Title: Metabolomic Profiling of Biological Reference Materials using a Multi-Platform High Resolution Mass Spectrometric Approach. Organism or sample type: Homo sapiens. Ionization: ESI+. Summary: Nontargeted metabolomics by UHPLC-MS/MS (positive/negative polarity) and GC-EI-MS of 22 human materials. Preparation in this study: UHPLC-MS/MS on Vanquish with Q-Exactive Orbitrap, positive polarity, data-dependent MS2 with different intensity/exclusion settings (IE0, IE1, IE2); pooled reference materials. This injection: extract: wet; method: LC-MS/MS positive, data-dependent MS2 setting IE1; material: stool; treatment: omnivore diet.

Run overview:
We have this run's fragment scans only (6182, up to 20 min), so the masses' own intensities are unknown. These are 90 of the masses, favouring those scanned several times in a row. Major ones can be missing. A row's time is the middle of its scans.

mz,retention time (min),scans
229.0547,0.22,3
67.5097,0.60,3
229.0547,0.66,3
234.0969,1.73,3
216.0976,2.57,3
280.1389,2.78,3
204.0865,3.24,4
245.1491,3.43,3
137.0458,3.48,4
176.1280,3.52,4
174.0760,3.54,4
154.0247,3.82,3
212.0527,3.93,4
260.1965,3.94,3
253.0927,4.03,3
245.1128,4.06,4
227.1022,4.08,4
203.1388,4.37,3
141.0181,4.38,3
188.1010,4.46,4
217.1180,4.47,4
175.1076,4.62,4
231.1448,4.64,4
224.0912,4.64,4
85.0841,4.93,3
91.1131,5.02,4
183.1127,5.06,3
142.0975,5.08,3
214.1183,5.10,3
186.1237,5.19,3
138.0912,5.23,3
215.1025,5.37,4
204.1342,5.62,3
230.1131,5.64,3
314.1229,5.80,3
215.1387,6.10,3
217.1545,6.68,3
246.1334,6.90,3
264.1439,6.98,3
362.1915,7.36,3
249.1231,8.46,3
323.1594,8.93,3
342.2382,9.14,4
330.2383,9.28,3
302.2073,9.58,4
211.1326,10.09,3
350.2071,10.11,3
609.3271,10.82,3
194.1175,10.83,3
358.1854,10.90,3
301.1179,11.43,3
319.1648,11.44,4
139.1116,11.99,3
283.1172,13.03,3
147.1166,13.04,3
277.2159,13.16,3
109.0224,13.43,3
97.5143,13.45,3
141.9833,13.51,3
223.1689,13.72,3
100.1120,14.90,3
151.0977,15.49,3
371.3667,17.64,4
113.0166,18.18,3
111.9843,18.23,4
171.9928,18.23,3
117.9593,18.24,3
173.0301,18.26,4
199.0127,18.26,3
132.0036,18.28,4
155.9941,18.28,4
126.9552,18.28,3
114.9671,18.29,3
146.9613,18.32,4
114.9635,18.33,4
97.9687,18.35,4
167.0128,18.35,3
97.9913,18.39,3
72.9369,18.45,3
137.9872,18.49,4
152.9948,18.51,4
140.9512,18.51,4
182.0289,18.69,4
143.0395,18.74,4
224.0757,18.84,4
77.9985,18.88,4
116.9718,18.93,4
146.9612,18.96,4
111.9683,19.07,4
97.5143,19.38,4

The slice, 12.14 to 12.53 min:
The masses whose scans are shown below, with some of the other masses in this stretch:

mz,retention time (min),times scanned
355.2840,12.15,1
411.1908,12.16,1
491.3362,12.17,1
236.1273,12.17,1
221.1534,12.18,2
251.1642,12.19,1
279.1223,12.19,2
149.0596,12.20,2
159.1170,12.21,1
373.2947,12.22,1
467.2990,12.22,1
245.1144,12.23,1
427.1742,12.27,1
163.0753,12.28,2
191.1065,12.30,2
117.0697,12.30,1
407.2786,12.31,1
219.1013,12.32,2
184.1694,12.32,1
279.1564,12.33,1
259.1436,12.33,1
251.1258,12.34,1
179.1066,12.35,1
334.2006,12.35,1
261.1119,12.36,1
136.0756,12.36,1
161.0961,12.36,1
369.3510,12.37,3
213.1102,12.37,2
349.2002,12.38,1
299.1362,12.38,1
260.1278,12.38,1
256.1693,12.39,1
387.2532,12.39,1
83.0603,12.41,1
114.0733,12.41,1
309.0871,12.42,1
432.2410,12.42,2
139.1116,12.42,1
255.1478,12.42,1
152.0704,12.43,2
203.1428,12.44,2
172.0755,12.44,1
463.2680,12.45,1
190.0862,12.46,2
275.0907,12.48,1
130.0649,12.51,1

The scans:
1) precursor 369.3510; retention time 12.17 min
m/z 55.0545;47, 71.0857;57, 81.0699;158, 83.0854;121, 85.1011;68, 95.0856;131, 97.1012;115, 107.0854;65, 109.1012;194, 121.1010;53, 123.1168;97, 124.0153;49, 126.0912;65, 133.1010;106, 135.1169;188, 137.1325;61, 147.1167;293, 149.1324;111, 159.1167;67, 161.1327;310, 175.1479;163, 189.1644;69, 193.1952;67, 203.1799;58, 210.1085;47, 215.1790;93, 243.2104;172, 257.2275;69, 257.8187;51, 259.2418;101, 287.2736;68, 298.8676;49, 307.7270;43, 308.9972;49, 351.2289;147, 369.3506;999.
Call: The ion is C27H45+. (p = 1.00).
Fragment ions:
  55.0545 C4H7+
  71.0857 C5H11+
  81.0699 C6H9+
  83.0854 C6H11+
  85.1011 C6H13+
  95.0856 C7H11+
  97.1012 C7H13+
  107.0854 C8H11+
  109.1012 C8H13+
  121.1010 C9H13+
  123.1168 C9H15+
  133.1010 C10H13+
  135.1169 C10H15+
  137.1325 C10H17+
  147.1167 C11H15+
  149.1324 C11H17+
  159.1167 C12H15+
  161.1327 C12H17+
  175.1479 C13H19+
  189.1644 C14H21+
  193.1952 C14H25+
  203.1799 C15H23+
  215.1790 C16H23+
  243.2104 C18H27+
  259.2418 C19H31+
  287.2736 C21H35+
  369.3506 precursor

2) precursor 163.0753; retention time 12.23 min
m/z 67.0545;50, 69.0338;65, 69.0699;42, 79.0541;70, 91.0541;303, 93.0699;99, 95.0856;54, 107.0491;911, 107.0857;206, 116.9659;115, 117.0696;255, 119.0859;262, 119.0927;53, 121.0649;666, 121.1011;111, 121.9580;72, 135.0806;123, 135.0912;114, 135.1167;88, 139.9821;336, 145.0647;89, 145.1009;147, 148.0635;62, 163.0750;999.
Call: The ion is C10H11O2+. Possibly formed in the source. (p = 1.00).
Fragment ions:
  67.0545 C5H7+
  69.0338 C4H5O+
  79.0541 C6H7+
  91.0541 C7H7+
  93.0699 C7H9+
  107.0491 C7H7O+
  107.0857 C8H11+
  117.0696 C9H9+
  119.0859 C9H11+
  121.0649 C8H9O+
  135.0806 C9H11O+
  145.0647 C10H9O+
  163.0750 precursor

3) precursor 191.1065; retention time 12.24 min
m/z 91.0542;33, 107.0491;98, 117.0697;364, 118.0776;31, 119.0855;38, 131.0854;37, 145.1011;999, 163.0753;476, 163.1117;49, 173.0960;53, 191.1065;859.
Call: The ion is C12H15O2+. Possibly formed in the source. (p = 1.00).
Fragment ions:
  107.0491 C7H7O+
  117.0697 C9H9+
  145.1011 C11H13+
  163.0753 C10H11O2+
  163.1117 C11H15O+
  173.0960 C12H13O+
  191.1065 precursor

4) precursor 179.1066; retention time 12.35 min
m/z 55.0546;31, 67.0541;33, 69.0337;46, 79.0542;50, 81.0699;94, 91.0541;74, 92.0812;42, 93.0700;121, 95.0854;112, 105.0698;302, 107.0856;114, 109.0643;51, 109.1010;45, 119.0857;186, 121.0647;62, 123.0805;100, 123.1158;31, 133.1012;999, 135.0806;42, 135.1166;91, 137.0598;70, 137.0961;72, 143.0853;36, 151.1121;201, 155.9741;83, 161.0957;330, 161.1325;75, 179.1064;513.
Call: The ion is C11H15O2+. (p = 1.00).
Fragment ions:
  69.0337 C4H5O+
  79.0542 C6H7+
  81.0699 C6H9+
  91.0541 C7H7+
  93.0700 C7H9+
  95.0854 C7H11+
  105.0698 C8H9+
  107.0856 C8H11+
  109.0643 C7H9O+
  109.1010 C8H13+
  119.0857 C9H11+
  121.0647 C8H9O+
  123.0805 C8H11O+
  133.1012 C10H13+
  135.0806 C9H11O+
  135.1166 C10H15+
  137.0598 C8H9O2+
  137.0961 C9H13O+
  151.1121 C10H15O+
  161.0957 C11H13O+
  179.1064 precursor

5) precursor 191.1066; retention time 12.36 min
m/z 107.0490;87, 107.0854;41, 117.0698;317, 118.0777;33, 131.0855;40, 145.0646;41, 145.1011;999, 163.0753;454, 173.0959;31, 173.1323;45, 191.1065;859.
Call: The ion is C12H15O2+. Possibly formed in the source. (p = 1.00).
Fragment ions:
  107.0490 C7H7O+
  107.0854 C8H11+
  117.0698 C9H9+
  131.0855 C10H11+
  145.0646 C10H9O+
  145.1011 C11H13+
  163.0753 C10H11O2+
  191.1065 precursor

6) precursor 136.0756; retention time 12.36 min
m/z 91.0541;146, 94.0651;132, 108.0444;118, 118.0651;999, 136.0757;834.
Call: The ion is C8H10NO+. (p = 1.00).
Fragment ions:
  91.0541 C7H7+
  94.0651 C6H8N+
  108.0444 C6H6NO+
  118.0651 C8H8N+
  136.0757 precursor

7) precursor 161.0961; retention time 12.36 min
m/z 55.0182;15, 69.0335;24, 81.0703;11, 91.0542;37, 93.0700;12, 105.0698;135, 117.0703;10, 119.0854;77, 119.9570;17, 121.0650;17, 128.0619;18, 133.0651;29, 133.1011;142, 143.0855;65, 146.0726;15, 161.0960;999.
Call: The ion is C11H13O+. (p = 1.00).
Fragment ions:
  55.0182 C3H3O+
  69.0335 C4H5O+
  81.0703 C6H9+
  91.0542 C7H7+
  93.0700 C7H9+
  105.0698 C8H9+
  117.0703 C9H9+
  119.0854 C9H11+
  121.0650 C8H9O+
  128.0619 C10H8+•
  133.0651 C9H9O+
  133.1011 C10H13+
  143.0855 C11H11+
  146.0726 C10H10O+•
  161.0960 precursor

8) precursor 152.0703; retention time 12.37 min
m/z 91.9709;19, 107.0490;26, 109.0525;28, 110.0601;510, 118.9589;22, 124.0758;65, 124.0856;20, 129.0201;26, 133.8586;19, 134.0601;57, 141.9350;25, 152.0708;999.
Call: The ion is C8H10NO2+. (p = 1.00).
Fragment ions:
  107.0490 C7H7O+
  110.0601 C6H8NO+
  124.0758 C7H10NO+
  134.0601 C8H8NO+
  152.0708 precursor

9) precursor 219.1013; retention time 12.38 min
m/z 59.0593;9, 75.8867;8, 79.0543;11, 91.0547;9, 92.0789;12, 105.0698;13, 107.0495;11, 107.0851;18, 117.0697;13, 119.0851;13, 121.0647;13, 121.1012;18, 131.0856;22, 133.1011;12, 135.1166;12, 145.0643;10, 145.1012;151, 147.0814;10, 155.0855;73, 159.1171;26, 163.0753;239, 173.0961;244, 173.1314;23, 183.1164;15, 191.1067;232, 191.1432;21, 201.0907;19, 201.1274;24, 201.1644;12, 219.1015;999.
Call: The ion is C13H15O3+. (p = 1.00).
Fragment ions:
  79.0543 C6H7+
  105.0698 C8H9+
  107.0495 C7H7O+
  107.0851 C8H11+
  117.0697 C9H9+
  119.0851 C9H11+
  121.0647 C8H9O+
  121.1012 C9H13+
  131.0856 C10H11+
  133.1011 C10H13+
  135.1166 C10H15+
  145.0643 C10H9O+
  145.1012 C11H13+
  155.0855 C12H11+
  163.0753 C10H11O2+
  173.0961 C12H13O+
  191.1067 C12H15O2+
  201.0907 C13H13O2+
  219.1015 precursor

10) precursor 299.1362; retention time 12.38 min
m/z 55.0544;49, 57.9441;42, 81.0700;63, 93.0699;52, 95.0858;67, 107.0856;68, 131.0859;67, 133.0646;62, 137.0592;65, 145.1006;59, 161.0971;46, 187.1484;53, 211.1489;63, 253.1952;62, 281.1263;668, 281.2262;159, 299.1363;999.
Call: Tentative composition C10H24N2O6P+. Another ion of the same compound would help confirm this. (p = 0.72).
Fragment ions:
  55.0544 C4H7+
  81.0700 C6H9+
  93.0699 C7H9+
  95.0858 C7H11+
  107.0856 C8H11+
  131.0859 C10H11+
  133.0646 C9H9O+
  137.0592 C8H9O2+
  281.1263 C10H22N2O5P+
  299.1363 precursor

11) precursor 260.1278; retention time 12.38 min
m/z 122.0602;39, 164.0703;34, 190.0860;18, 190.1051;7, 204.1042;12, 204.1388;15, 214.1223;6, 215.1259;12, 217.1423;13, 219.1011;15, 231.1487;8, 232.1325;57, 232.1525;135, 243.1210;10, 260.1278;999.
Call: The ion is C15H18NO3+. Another ion of the same compound would help confirm this. (p = 0.97).
Fragment ions:
  122.0602 C7H8NO+
  164.0703 C9H10NO2+
  190.0860 C11H12NO2+
  204.1388 C13H18NO+
  214.1223 C14H16NO+
  219.1011 C13H15O3+
  232.1325 C14H18NO2+
  260.1278 precursor

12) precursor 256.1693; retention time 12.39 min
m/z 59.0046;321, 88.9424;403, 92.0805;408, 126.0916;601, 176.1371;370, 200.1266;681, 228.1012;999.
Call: Tentative composition C17H22NO+.

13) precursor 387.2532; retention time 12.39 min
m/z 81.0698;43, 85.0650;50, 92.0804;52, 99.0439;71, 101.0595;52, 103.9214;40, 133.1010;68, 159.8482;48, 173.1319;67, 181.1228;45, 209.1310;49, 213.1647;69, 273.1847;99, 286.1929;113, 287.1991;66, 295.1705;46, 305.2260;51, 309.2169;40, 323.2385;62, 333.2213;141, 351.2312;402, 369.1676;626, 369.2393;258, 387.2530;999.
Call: The ion is C24H35O4+.

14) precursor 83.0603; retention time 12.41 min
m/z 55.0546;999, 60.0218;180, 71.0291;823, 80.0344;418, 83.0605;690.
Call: Tentative composition C4H7N2+. A better scan would help confirm this.

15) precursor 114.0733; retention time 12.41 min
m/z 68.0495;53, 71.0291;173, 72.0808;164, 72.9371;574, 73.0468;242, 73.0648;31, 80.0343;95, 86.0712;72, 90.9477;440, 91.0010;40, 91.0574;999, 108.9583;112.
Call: Formula: undetermined. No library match.

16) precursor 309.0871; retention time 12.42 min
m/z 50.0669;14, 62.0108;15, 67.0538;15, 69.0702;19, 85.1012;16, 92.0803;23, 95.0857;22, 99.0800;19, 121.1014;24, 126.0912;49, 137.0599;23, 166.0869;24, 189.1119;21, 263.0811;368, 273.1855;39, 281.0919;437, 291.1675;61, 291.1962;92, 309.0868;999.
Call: [M+H]+ of C17H12N2O4; best candidate, uncertain: Flazin, O=C(O)c1cc2c([nH]c3ccccc32)c(-c2ccc(CO)o2)n1. (p = 0.58).
Possible structures for C17H12N2O4 [M+H]+ (probability):
  0.58 Flazin, O=C(O)c1cc2c([nH]c3ccccc32)c(-c2ccc(CO)o2)n1
  0.05 O=C(O)c1ccc2c(=O)n3c(c(O)c2n1)-c1ccccc1CC3
  0.37 something else
Fragment ions:
  263.0811 C16H11N2O2+
  281.0919 C16H13N2O3+
  309.0868 precursor

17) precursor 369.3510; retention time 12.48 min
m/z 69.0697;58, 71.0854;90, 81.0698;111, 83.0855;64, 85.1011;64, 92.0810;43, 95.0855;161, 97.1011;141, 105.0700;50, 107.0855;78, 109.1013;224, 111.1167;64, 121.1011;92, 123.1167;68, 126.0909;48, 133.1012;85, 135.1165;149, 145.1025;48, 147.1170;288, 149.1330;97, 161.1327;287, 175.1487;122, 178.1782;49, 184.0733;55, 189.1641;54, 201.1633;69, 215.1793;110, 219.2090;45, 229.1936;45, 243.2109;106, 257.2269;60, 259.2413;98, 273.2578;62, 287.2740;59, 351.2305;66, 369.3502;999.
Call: The ion is C27H45+. (p = 1.00).
Fragment ions:
  69.0697 C5H9+
  71.0854 C5H11+
  81.0698 C6H9+
  83.0855 C6H11+
  85.1011 C6H13+
  95.0855 C7H11+
  97.1011 C7H13+
  105.0700 C8H9+
  107.0855 C8H11+
  109.1013 C8H13+
  111.1167 C8H15+
  121.1011 C9H13+
  123.1167 C9H15+
  133.1012 C10H13+
  135.1165 C10H15+
  147.1170 C11H15+
  149.1330 C11H17+
  161.1327 C12H17+
  175.1487 C13H19+
  189.1641 C14H21+
  201.1633 C15H21+
  215.1793 C16H23+
  243.2109 C18H27+
  257.2269 C19H29+
  259.2413 C19H31+
  273.2578 C20H33+
  287.2740 C21H35+
  369.3502 precursor

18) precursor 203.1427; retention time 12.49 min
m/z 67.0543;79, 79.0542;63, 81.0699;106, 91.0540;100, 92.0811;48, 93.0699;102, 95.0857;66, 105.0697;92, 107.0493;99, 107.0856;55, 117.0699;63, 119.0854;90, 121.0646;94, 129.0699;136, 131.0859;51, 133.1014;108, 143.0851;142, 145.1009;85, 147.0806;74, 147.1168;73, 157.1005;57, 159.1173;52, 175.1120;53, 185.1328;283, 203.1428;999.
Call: The ion is C14H19O+. (p = 1.00).
Fragment ions:
  67.0543 C5H7+
  79.0542 C6H7+
  81.0699 C6H9+
  91.0540 C7H7+
  93.0699 C7H9+
  95.0857 C7H11+
  105.0697 C8H9+
  107.0493 C7H7O+
  107.0856 C8H11+
  117.0699 C9H9+
  119.0854 C9H11+
  121.0646 C8H9O+
  129.0699 C10H9+
  131.0859 C10H11+
  133.1014 C10H13+
  143.0851 C11H11+
  145.1009 C11H13+
  147.0806 C10H11O+
  147.1168 C11H15+
  157.1005 C12H13+
  159.1173 C12H15+
  175.1120 C12H15O+
  185.1328 C14H17+
  203.1428 precursor

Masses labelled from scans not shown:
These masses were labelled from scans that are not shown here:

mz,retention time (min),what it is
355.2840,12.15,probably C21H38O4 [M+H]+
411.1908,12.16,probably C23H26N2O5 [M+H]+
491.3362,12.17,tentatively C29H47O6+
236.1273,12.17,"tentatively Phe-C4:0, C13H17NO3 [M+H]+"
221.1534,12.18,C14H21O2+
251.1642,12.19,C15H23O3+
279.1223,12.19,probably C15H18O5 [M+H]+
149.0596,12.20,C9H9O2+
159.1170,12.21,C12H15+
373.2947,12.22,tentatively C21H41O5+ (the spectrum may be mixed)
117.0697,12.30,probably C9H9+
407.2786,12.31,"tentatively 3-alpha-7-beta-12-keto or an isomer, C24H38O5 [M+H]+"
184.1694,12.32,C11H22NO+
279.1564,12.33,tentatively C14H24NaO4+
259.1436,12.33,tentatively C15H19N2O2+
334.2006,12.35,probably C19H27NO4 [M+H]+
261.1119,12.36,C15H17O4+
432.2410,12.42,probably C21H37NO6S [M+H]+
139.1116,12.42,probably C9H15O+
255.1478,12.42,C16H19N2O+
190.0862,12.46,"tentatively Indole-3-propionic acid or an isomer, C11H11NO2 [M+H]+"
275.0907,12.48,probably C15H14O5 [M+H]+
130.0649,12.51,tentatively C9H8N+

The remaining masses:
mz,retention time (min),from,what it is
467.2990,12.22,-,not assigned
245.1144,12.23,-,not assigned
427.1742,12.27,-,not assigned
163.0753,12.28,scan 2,C10H11O2+
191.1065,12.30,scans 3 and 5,C12H15O2+
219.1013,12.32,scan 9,C13H15O3+
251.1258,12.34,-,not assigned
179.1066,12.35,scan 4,C11H15O2+
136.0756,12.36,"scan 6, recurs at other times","C8H10NO+ (perhaps background, or a peak's tail)"
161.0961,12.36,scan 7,C11H13O+
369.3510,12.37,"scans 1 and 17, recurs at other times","C27H45+ (perhaps background, or a peak's tail)"
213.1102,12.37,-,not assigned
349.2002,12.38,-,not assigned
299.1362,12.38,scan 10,tentatively C10H24N2O6P+
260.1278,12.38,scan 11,probably C15H18NO3+
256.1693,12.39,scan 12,tentatively C17H22NO+
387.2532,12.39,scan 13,probably C24H35O4+
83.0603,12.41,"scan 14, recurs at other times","tentatively C4H7N2+ (perhaps background, or a peak's tail)"
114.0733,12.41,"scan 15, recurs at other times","not assigned (perhaps background, or a peak's tail)"
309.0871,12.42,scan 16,"tentatively Flazin, C17H12N2O4 [M+H]+"
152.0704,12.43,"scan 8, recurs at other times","C8H10NO2+ (perhaps background, or a peak's tail)"
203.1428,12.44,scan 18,C14H19O+
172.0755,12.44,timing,probably [M+H-H2O]+ of the molecule that gives 190.0862 (tentatively Indole-3-propionic acid or an isomer)
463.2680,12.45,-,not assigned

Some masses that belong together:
- At 12.46 min, 2 masses probably come from one molecule, tentatively Indole-3-propionic acid or an isomer (C11H11NO2): 190.0862 [M+H]+ and 172.0755 [M+H-H2O]+.